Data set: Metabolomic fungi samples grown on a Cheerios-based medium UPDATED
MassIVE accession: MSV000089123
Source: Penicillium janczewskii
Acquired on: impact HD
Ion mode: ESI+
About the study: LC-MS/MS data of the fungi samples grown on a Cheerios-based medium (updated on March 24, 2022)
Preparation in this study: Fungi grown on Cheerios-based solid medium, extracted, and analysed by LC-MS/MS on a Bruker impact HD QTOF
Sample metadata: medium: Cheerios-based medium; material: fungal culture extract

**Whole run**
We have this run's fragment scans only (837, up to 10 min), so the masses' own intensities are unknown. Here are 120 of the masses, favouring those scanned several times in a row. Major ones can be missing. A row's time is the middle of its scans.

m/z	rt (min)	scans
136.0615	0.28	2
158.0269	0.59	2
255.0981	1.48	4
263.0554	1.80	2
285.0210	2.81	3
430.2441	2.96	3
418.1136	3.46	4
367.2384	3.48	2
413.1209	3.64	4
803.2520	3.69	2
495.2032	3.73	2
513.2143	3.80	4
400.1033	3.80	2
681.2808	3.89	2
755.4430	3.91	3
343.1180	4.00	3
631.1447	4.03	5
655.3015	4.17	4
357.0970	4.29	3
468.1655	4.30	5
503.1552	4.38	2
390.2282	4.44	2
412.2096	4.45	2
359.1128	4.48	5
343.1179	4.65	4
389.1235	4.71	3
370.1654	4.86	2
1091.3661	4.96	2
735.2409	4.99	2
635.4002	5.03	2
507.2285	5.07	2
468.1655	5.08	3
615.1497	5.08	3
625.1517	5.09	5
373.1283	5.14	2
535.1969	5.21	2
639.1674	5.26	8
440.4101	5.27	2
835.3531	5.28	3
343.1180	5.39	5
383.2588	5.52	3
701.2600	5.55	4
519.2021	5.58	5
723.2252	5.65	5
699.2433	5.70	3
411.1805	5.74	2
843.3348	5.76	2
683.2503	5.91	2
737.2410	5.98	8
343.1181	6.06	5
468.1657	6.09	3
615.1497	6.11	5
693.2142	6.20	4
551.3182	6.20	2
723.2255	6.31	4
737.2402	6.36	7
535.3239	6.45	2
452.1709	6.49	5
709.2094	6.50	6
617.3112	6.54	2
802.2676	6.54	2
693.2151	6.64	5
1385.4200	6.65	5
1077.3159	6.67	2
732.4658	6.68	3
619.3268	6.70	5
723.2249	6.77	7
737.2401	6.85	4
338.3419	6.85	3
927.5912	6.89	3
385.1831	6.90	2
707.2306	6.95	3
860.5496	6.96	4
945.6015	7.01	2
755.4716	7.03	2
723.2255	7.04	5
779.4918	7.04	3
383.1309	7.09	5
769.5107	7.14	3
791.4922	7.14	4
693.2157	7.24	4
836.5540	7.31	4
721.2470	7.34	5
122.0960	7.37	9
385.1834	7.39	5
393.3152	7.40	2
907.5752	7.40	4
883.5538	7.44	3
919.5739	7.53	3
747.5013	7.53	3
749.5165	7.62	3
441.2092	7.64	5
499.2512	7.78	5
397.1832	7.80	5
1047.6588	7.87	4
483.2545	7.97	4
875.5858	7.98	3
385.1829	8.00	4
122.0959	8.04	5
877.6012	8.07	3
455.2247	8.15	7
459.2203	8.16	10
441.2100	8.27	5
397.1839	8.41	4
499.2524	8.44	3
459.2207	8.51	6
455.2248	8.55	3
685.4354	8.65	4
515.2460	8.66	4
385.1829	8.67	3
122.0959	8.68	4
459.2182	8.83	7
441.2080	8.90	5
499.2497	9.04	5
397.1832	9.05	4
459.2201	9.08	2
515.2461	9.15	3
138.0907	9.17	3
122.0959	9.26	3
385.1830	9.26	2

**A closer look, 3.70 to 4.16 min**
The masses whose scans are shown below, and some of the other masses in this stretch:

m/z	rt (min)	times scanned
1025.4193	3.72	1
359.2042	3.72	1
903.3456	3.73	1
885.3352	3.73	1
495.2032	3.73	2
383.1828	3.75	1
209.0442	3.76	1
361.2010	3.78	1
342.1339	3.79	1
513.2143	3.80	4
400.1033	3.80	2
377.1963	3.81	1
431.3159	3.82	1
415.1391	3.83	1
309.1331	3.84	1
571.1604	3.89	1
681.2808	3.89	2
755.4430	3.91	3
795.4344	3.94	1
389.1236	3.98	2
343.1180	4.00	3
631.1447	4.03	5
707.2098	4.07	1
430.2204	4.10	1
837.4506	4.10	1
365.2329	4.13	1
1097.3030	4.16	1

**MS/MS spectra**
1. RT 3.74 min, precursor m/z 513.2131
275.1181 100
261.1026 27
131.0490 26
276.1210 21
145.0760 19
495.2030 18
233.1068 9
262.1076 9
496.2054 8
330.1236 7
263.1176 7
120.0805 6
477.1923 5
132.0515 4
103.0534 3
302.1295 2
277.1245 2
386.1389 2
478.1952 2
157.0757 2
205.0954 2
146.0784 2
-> Likely formula C29H28N4O5 ([M+H]+, ion C29H29N4O5+). Likely class: Carboxylic acids and derivatives.
Fragment ions:
  495.2030 C29H27N4O4+
  477.1923 C29H25N4O3+
  330.1236 C20H16N3O2+
  275.1181 C18H15N2O+
  263.1176 C17H15N2O+
  261.1026 C17H13N2O+
  233.1068 C16H13N2+
  145.0760 C9H9N2+
  131.0490 C9H7O+
  120.0805 C8H10N+

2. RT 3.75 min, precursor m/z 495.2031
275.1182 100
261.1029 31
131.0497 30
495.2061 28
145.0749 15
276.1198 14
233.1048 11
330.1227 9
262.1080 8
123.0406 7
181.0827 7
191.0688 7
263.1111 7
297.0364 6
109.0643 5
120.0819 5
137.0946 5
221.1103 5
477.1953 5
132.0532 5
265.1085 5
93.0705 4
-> Elutes with scan 1, and together they fit one molecule, C29H28N4O5, as [M+H]+ there and [M+H-H2O]+ here. So this ion is probably C29H27N4O4+.
Fragment ions:
  495.2061 precursor
  330.1227 C20H16N3O2+
  275.1182 C18H15N2O+
  265.1085 C15H13N4O+
  261.1029 C17H13N2O+
  233.1048 C13H15NO3+•
  145.0749 C9H9N2+
  131.0497 C9H7O+
  109.0643 C7H9O+
  93.0705 C7H9+

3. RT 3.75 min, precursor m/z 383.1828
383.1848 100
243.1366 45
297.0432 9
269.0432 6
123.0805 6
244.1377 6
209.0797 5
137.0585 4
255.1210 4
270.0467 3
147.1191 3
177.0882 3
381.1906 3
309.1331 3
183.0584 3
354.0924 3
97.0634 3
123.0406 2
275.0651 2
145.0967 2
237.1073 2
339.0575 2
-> Low-mass fragments fit 145.0967 C6H13N2O2+, 123.0805 C8H11O+. Formula: undetermined. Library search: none.

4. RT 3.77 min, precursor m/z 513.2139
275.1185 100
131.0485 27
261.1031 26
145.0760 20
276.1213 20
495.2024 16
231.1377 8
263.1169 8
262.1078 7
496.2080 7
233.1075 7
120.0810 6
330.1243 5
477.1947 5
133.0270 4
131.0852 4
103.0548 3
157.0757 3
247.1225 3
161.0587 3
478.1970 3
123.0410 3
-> Likely formula C29H28N4O5 ([M+H]+, ion C29H29N4O5+).
Fragment ions:
  495.2024 C29H27N4O4+
  275.1185 C18H15N2O+
  263.1169 C17H15N2O+
  233.1075 C16H13N2+
  231.1377 C15H19O2+
  145.0760 C9H9N2+
  131.0485 C9H7O+
  120.0810 C8H10N+

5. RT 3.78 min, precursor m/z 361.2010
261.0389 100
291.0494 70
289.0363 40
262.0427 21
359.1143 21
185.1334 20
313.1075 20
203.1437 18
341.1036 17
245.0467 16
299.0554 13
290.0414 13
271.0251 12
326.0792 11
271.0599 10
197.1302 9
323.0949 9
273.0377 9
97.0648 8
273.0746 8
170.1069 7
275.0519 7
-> Best ion formula, uncertain: C21H29O5+. Much of the strong signal is not assigned to this ion.

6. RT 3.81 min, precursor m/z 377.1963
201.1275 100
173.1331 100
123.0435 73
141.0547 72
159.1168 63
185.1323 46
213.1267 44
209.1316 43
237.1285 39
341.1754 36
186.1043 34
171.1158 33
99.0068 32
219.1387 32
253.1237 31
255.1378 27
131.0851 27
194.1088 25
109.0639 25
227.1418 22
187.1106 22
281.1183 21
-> Level 2: 8-hydroxy-2,7,7,11,15-pentamethyl-5,12,16-trioxapentacyclo[9.8.0.0,.0,.0,]nonadec-13(18)-ene-3,17-dione | C21H28O6 | [M+H]+ | CC1CC2=C(CC3C(C)(CCC4(O)C(C)(C)C5OC5C(=O)C34C)O2)C(=O)O1.
Fragment ions:
  341.1754 C21H25O4+
  255.1378 C17H19O2+
  227.1418 C16H19O+
  213.1267 C15H17O+
  209.1316 C16H17+
  201.1275 C14H17O+
  186.1043 C13H14O+•
  185.1323 C14H17+
  173.1331 C13H17+
  171.1158 C13H15+
  159.1168 C12H15+
  141.0547 C7H9O3+
  131.0851 C10H11+
  109.0639 C7H9O+
  99.0068 C4H3O3+

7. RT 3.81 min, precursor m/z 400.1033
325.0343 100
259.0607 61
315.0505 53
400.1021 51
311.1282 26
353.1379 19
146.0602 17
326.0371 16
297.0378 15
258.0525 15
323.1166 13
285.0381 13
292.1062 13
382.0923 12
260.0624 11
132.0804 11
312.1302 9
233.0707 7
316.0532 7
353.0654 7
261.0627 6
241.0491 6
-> Ion C17H18F3N3O3P+; neutral C17H17F3N3O3P, RDBE 10; structure open.
Fragment ions:
  400.1021 precursor
  258.0525 C15H7F3N+
  132.0804 C9H10N+

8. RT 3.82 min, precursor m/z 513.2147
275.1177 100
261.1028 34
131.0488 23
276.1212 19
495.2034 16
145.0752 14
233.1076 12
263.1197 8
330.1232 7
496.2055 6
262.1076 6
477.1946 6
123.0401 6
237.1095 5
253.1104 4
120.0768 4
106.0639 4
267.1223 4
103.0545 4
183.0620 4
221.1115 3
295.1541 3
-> Likely formula C29H28N4O5 ([M+H]+, ion C29H29N4O5+). Likely class: Carboxylic acids and derivatives.
Fragment ions:
  495.2034 C29H27N4O4+
  330.1232 C20H16N3O2+
  275.1177 C18H15N2O+
  261.1028 C17H13N2O+
  233.1076 C16H13N2+
  145.0752 C9H9N2+
  131.0488 C9H7O+
  120.0768 C3H10N3O2+

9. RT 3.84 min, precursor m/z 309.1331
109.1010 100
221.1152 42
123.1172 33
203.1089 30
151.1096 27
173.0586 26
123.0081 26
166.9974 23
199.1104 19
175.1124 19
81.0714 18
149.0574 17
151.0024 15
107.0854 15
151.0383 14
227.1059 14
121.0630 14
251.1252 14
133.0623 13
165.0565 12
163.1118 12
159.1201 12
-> Best ion formula, uncertain: C16H21O6+.
Fragment ions:
  227.1059 C15H15O2+
  199.1104 C14H15O+
  175.1124 C12H15O+
  173.0586 C11H9O2+
  163.1118 C11H15O+
  151.0383 C8H7O3+
  123.1172 C9H15+
  109.1010 C8H13+
  107.0854 C8H11+

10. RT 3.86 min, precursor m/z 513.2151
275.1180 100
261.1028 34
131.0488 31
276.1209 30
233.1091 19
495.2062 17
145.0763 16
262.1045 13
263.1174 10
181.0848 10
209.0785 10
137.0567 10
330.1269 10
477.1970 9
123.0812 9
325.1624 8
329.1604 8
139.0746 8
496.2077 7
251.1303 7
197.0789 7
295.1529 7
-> Likely formula C29H28N4O5 ([M+H]+, ion C29H29N4O5+). Likely class: Carboxylic acids and derivatives.
Fragment ions:
  330.1269 C25H16N+
  329.1604 C17H21N4O3+
  275.1180 C18H15N2O+
  263.1174 C17H15N2O+
  261.1028 C17H13N2O+
  209.0785 C9H11N3O3+•
  181.0848 C10H13O3+
  145.0763 C9H9N2+
  139.0746 C8H11O2+
  131.0488 C9H7O+
  123.0812 C8H11O+

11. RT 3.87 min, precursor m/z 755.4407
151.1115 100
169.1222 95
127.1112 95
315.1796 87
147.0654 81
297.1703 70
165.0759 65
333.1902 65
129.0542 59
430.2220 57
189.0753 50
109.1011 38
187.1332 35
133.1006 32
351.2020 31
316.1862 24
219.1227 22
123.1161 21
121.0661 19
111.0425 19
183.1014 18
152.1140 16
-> Low-mass fragments fit 169.1222 C10H17O2+, 151.1115 C10H15O+, 133.1006 C10H13+, 129.0542 C6H9O3+, 123.1161 C9H15+, 109.1011 C8H13+. Formula: undetermined. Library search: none.

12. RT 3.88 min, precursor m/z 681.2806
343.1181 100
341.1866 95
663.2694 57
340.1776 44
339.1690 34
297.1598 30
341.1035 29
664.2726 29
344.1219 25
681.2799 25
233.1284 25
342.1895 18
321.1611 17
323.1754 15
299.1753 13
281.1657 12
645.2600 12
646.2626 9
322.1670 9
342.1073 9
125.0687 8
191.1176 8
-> Neutral losses: H2O to 663.2694. Formula candidates: C37H42N2NaO9+ 0.49; C31H45N4O11S+ 0.20. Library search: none.

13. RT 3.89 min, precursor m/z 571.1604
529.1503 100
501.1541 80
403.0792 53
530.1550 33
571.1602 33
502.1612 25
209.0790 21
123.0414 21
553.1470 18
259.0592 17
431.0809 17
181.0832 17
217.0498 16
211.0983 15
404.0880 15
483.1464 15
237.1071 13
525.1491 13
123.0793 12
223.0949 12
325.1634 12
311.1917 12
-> C23H21F2N10O6+ fits the precursor's mass; [M+H]+ of C23H20F2N10O6. Structure not assigned.
Fragment ions:
  571.1602 precursor
  553.1470 C23H19F2N10O5+
  529.1503 C21H19F2N10O5+
  525.1491 C22H20FN9O6+•
  483.1464 C19H19N10O6+

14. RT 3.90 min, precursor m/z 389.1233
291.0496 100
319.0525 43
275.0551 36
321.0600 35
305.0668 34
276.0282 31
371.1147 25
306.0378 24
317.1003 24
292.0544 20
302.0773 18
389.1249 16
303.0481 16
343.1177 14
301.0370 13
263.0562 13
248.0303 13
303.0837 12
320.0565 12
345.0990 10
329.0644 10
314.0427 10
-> Likely formula C20H20O8 ([M+H]+, ion C20H21O8+).
Fragment ions:
  389.1249 precursor
  343.1177 C19H19O6+
  329.0644 C17H13O7+
  321.0600 C15H13O8+
  317.1003 C17H17O6+
  314.0427 C16H10O7+•
  306.0378 C14H10O8+•
  303.0481 C15H11O7+
  302.0773 C16H14O6+•
  291.0496 C14H11O7+
  275.0551 C14H11O6+
  248.0303 C12H8O6+•

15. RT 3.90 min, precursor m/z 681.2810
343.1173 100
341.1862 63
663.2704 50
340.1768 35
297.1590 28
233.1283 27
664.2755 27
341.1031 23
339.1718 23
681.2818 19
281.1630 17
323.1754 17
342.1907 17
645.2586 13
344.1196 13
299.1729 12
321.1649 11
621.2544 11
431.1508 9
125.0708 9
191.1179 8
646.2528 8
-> Neutral losses: H2O to 663.2704, 2 H2O to 645.2586. Low-mass fragments fit 125.0708 C6H9N2O+. Formula candidates: C31H45N4O11S+ 0.09. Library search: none.

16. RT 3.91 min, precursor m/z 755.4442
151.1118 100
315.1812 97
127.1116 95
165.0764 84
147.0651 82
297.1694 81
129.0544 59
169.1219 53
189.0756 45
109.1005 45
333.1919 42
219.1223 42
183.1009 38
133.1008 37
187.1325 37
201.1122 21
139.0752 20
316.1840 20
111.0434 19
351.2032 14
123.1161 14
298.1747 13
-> Low-mass fragments fit 169.1219 C10H17O2+, 151.1118 C10H15O+, 147.0651 C6H11O4+, 133.1008 C10H13+, 129.0544 C6H9O3+, 127.1116 C8H15O+, 123.1161 C9H15+, 109.1005 C8H13+. Formula: undetermined. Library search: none.

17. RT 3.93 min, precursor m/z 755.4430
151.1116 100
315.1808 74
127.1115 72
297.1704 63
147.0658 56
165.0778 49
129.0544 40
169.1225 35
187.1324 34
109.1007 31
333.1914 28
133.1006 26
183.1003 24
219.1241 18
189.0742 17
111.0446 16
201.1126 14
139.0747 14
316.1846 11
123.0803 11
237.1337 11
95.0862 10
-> Low-mass fragments fit 169.1225 C10H17O2+, 151.1116 C10H15O+, 133.1006 C10H13+, 129.0544 C6H9O3+, 127.1115 C8H15O+, 123.0803 C8H11O+, 111.0446 C6H7O2+, 109.1007 C8H13+. Formula: undetermined. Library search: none.

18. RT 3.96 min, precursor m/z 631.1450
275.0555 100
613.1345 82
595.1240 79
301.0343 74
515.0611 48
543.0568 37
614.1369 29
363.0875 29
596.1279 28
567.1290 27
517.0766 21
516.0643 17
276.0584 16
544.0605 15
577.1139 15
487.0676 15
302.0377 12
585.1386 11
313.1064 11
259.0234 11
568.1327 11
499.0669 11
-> Likely formula C33H26O13 ([M+H]+, ion C33H27O13+).
Fragment ions:
  613.1345 C33H25O12+
  595.1240 C33H23O11+
  585.1386 C32H25O11+
  577.1139 C33H21O10+
  567.1290 C32H23O10+
  543.0568 C28H15O12+
  517.0766 C27H17O11+
  515.0611 C27H15O11+
  499.0669 C27H15O10+
  313.1064 C18H17O5+
  301.0343 C15H9O7+
  275.0555 C14H11O6+
  259.0234 C13H7O6+

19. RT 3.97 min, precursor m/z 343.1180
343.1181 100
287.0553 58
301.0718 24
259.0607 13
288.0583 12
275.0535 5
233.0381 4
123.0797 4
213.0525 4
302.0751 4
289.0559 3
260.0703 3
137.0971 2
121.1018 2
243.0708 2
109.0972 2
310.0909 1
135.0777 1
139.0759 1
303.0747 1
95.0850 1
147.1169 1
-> Likely formula C19H18O6 ([M+H]+, ion C19H19O6+). This scan alone may not settle the call.
Fragment ions:
  343.1181 precursor
  287.0553 C15H11O6+
  275.0535 C14H11O6+
  259.0607 C14H11O5+
  123.0797 C8H11O+
Possible structures for C19H18O6 [M+H]+ (probability):
  C=CC(C)(C)c1c(O)c2c3c(c(O)c(O)c(O)c3c1O)C(=O)C=C2C (6%)
  isocudraniaxanthone B, C=CC(C)(C)c1c(OC)cc(O)c2c(=O)c3ccc(O)c(O)c3oc12 (4%)
  other (90%)

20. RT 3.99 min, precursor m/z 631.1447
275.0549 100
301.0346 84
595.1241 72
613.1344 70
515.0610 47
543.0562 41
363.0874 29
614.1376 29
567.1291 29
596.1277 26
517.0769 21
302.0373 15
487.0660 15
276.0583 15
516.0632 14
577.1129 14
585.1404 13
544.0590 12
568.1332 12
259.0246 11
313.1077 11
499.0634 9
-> Likely formula C33H26O13 ([M+H]+, ion C33H27O13+).
Fragment ions:
  613.1344 C33H25O12+
  595.1241 C33H23O11+
  585.1404 C32H25O11+
  577.1129 C33H21O10+
  567.1291 C32H23O10+
  543.0562 C28H15O12+
  517.0769 C27H17O11+
  515.0610 C27H15O11+
  499.0634 C27H15O10+
  487.0660 C26H15O10+
  313.1077 C18H17O5+
  301.0346 C15H9O7+
  275.0549 C14H11O6+

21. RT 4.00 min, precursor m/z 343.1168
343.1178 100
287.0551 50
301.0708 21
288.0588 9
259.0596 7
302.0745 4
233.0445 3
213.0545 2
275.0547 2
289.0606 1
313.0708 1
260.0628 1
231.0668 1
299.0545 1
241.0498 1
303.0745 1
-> Likely formula C19H18O6 ([M+H]+, ion C19H19O6+).
Fragment ions:
  343.1178 precursor
  301.0708 C16H13O6+
  287.0551 C15H11O6+
  259.0596 C14H11O5+
  233.0445 C12H9O5+
  213.0545 C13H9O3+
Possible structures for C19H18O6 [M+H]+ (probability):
  C=CC(C)(C)c1c(O)c2c3c(c(O)cc(C)c3c1O)C(O)=C(O)C2=O (19%)
  1,4,6-Trihydroxy-5-methoxy-7-prenylxanthone, COc1c(O)c(CC=C(C)C)cc2c(=O)c3c(O)ccc(O)c3oc12 (7%)
  Umbilicaxanthone A, COc1cc(CC=C(C)C)c(O)c2c(=O)c3cc(O)cc(O)c3oc12 (7%)
  other (67%)

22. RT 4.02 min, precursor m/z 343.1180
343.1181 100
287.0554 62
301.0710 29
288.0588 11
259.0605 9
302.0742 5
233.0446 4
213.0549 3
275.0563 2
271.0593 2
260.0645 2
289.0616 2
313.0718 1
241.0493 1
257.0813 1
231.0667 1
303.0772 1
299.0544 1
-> Likely formula C19H18O6 ([M+H]+, ion C19H19O6+).
Fragment ions:
  343.1181 precursor
  301.0710 C16H13O6+
  287.0554 C15H11O6+
  259.0605 C14H11O5+
  233.0446 C12H9O5+
  213.0549 C13H9O3+
Possible structures for C19H18O6 [M+H]+ (probability):
  C=CC(C)(C)c1c(O)c2c3c(c(O)cc(C)c3c1O)C(O)=C(O)C2=O (19%)
  1,4,6-Trihydroxy-5-methoxy-7-prenylxanthone, COc1c(O)c(CC=C(C)C)cc2c(=O)c3c(O)ccc(O)c3oc12 (7%)
  Umbilicaxanthone A, COc1cc(CC=C(C)C)c(O)c2c(=O)c3cc(O)cc(O)c3oc12 (7%)
  other (67%)

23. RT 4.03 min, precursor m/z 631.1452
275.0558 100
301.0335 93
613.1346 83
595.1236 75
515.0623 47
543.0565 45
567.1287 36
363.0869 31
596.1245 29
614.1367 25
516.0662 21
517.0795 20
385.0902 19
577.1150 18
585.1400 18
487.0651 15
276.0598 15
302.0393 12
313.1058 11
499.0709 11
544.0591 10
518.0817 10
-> Likely formula C33H26O13 ([M+H]+, ion C33H27O13+).
Fragment ions:
  613.1346 C33H25O12+
  595.1236 C33H23O11+
  585.1400 C32H25O11+
  567.1287 C32H23O10+
  543.0565 C28H15O12+
  515.0623 C27H15O11+
  487.0651 C26H15O10+
  385.0902 C20H17O8+
  363.0869 C21H15O6+
  313.1058 C18H17O5+
  301.0335 C15H9O7+

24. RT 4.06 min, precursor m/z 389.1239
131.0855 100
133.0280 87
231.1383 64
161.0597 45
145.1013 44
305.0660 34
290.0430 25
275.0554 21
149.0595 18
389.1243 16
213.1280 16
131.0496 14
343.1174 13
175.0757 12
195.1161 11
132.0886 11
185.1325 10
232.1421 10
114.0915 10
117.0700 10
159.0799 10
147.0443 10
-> Best ion formula, uncertain: C20H21O8+.
Fragment ions:
  389.1243 precursor
  343.1174 C19H19O6+
  305.0660 C15H13O7+
  275.0554 C14H11O6+
  213.1280 C15H17O+
  195.1161 C15H15+
  185.1325 C14H17+
  175.0757 C11H11O2+
  161.0597 C10H9O2+
  159.0799 C11H11O+
  149.0595 C9H9O2+
  147.0443 C9H7O2+
  145.1013 C11H13+
  133.0280 C8H5O2+
  131.0855 C10H11+
  131.0496 C9H7O+
  117.0700 C9H9+

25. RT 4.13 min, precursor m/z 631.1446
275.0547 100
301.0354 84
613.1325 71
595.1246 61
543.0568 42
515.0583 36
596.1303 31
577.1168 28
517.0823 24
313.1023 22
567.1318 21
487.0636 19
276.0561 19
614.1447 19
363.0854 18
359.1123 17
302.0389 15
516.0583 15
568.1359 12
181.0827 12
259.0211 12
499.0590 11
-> Likely formula C33H26O13 ([M+H]+, ion C33H27O13+).
Fragment ions:
  613.1325 C33H25O12+
  596.1303 C33H24O11+•
  595.1246 C33H23O11+
  568.1359 C32H24O10+•
  543.0568 C28H15O12+
  515.0583 C27H15O11+
  487.0636 C26H15O10+
  363.0854 C21H15O6+
  359.1123 C19H19O7+
  275.0547 C14H11O6+

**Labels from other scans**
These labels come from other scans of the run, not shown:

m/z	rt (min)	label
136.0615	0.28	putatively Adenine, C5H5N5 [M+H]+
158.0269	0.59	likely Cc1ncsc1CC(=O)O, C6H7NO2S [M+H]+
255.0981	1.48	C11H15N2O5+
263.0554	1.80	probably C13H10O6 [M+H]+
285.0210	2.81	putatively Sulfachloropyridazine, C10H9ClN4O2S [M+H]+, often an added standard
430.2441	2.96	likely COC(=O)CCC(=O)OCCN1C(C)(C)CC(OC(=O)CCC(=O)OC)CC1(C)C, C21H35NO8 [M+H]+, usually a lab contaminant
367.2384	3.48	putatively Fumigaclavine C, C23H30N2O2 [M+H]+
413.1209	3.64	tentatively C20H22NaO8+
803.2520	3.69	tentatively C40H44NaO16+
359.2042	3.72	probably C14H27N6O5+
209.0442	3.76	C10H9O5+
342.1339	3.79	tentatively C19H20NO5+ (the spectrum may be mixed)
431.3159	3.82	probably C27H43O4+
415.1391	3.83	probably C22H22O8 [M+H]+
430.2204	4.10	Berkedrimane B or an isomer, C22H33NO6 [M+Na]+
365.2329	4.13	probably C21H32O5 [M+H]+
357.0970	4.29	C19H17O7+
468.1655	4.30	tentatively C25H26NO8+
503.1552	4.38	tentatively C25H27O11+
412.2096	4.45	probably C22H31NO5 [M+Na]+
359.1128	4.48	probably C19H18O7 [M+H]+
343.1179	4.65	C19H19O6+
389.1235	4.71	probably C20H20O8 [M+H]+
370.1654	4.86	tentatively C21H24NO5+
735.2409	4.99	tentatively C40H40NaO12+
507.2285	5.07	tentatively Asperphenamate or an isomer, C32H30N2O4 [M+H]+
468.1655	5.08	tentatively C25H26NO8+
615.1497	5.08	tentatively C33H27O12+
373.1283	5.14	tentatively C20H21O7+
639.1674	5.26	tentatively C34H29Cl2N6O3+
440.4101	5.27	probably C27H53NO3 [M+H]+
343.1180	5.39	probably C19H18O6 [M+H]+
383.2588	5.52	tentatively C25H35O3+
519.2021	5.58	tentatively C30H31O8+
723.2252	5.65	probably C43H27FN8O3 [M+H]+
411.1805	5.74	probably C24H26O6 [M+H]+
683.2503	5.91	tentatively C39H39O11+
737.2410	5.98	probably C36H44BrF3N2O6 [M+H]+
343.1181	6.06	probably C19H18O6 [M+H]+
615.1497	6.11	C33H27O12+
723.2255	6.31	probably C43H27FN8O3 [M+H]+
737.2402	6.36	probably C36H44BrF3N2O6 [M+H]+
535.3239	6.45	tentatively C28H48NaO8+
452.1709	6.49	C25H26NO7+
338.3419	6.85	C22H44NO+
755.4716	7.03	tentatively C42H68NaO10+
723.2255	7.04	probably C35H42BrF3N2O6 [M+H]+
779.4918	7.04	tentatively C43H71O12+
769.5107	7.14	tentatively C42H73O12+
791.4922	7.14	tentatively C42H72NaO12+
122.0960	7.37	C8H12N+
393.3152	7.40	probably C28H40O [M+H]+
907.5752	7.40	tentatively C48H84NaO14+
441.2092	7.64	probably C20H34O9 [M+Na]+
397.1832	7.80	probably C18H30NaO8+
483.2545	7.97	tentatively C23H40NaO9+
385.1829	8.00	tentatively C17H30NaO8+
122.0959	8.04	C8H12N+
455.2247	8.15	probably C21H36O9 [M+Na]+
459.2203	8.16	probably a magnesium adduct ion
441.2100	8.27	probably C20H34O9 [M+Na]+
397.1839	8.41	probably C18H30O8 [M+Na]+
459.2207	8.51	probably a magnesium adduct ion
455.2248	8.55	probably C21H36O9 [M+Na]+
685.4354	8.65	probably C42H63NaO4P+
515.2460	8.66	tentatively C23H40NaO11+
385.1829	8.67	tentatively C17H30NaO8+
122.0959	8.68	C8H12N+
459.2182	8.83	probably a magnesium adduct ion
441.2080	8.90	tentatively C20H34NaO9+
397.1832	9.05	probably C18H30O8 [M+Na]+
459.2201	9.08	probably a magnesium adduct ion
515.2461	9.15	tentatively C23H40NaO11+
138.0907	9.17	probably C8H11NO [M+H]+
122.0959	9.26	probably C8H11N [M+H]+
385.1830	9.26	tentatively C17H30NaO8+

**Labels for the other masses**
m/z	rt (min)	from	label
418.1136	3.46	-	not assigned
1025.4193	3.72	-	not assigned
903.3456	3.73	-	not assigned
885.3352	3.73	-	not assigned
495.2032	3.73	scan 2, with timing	probably [M+H-H2O]+ of the molecule that gives 513.2143 (C29H28N4O5)
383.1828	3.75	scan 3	not assigned
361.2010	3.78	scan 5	tentatively C21H29O5+ (the spectrum may be mixed)
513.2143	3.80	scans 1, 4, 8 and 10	probably C29H28N4O5 [M+H]+
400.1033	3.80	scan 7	C17H18F3N3O3P+
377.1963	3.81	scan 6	putatively 8-hydroxy-2,7,7,11,15-pentamethyl-5,12,16-trioxapentacyclo[9.8.0.0,.0,.0,]nonadec-13(18)-ene-3,17-dione, C21H28O6 [M+H]+
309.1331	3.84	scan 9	tentatively C16H21O6+
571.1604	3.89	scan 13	probably C23H20F2N10O6 [M+H]+
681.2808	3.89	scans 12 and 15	not assigned
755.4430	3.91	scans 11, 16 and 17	not assigned
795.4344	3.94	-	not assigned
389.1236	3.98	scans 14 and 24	probably C20H20O8 [M+H]+
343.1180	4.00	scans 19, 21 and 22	probably C19H18O6 [M+H]+
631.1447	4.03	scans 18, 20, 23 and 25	probably C33H26O13 [M+H]+
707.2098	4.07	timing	probably [2M+Na]+ of the molecule that gives 343.1180 (C19H18O6)
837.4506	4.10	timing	probably [2M+Na]+ of the molecule that gives 430.2204 (Berkedrimane B or an isomer)
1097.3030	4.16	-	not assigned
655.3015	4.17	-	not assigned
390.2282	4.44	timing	probably [M+H]+ of the molecule that gives 412.2096 (C22H31NO5)
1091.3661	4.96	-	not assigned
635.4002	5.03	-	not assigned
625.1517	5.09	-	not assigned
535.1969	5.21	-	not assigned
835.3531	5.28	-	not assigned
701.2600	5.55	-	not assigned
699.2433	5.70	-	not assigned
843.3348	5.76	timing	probably [2M+Na]+ of the molecule that gives 411.1805 (C24H26O6)
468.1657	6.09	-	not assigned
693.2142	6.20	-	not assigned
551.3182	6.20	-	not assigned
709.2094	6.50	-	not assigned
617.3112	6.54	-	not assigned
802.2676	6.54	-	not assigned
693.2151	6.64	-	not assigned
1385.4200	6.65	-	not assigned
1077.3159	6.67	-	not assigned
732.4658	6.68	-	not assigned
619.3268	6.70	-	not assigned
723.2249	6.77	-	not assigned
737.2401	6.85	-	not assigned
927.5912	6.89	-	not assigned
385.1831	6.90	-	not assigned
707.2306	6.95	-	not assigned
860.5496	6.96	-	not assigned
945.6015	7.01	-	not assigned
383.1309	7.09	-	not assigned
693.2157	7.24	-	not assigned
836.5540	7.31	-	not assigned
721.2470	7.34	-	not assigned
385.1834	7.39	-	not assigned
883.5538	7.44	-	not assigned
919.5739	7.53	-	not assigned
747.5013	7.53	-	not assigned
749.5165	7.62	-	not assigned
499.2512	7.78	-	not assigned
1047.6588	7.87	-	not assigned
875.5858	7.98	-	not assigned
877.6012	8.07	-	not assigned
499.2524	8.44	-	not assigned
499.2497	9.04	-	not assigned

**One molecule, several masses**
- At 3.80 min, 2 masses probably come from one molecule, C29H28N4O5: 513.2143 [M+H]+ and 495.2032 [M+H-H2O]+.
- At 4.00 min, 2 masses probably come from one molecule, C19H18O6: 343.1180 [M+H]+ and 707.2098 [2M+Na]+.
- At 4.10 min, 2 masses probably come from one molecule, Berkedrimane B or an isomer (C22H33NO6): 430.2204 [M+Na]+ and 837.4506 [2M+Na]+.
- At 4.45 min, 2 masses probably come from one molecule, C22H31NO5: 412.2096 [M+Na]+ and 390.2282 [M+H]+.
- At 5.74 min, 2 masses probably come from one molecule, C24H26O6: 411.1805 [M+H]+ and 843.3348 [2M+Na]+.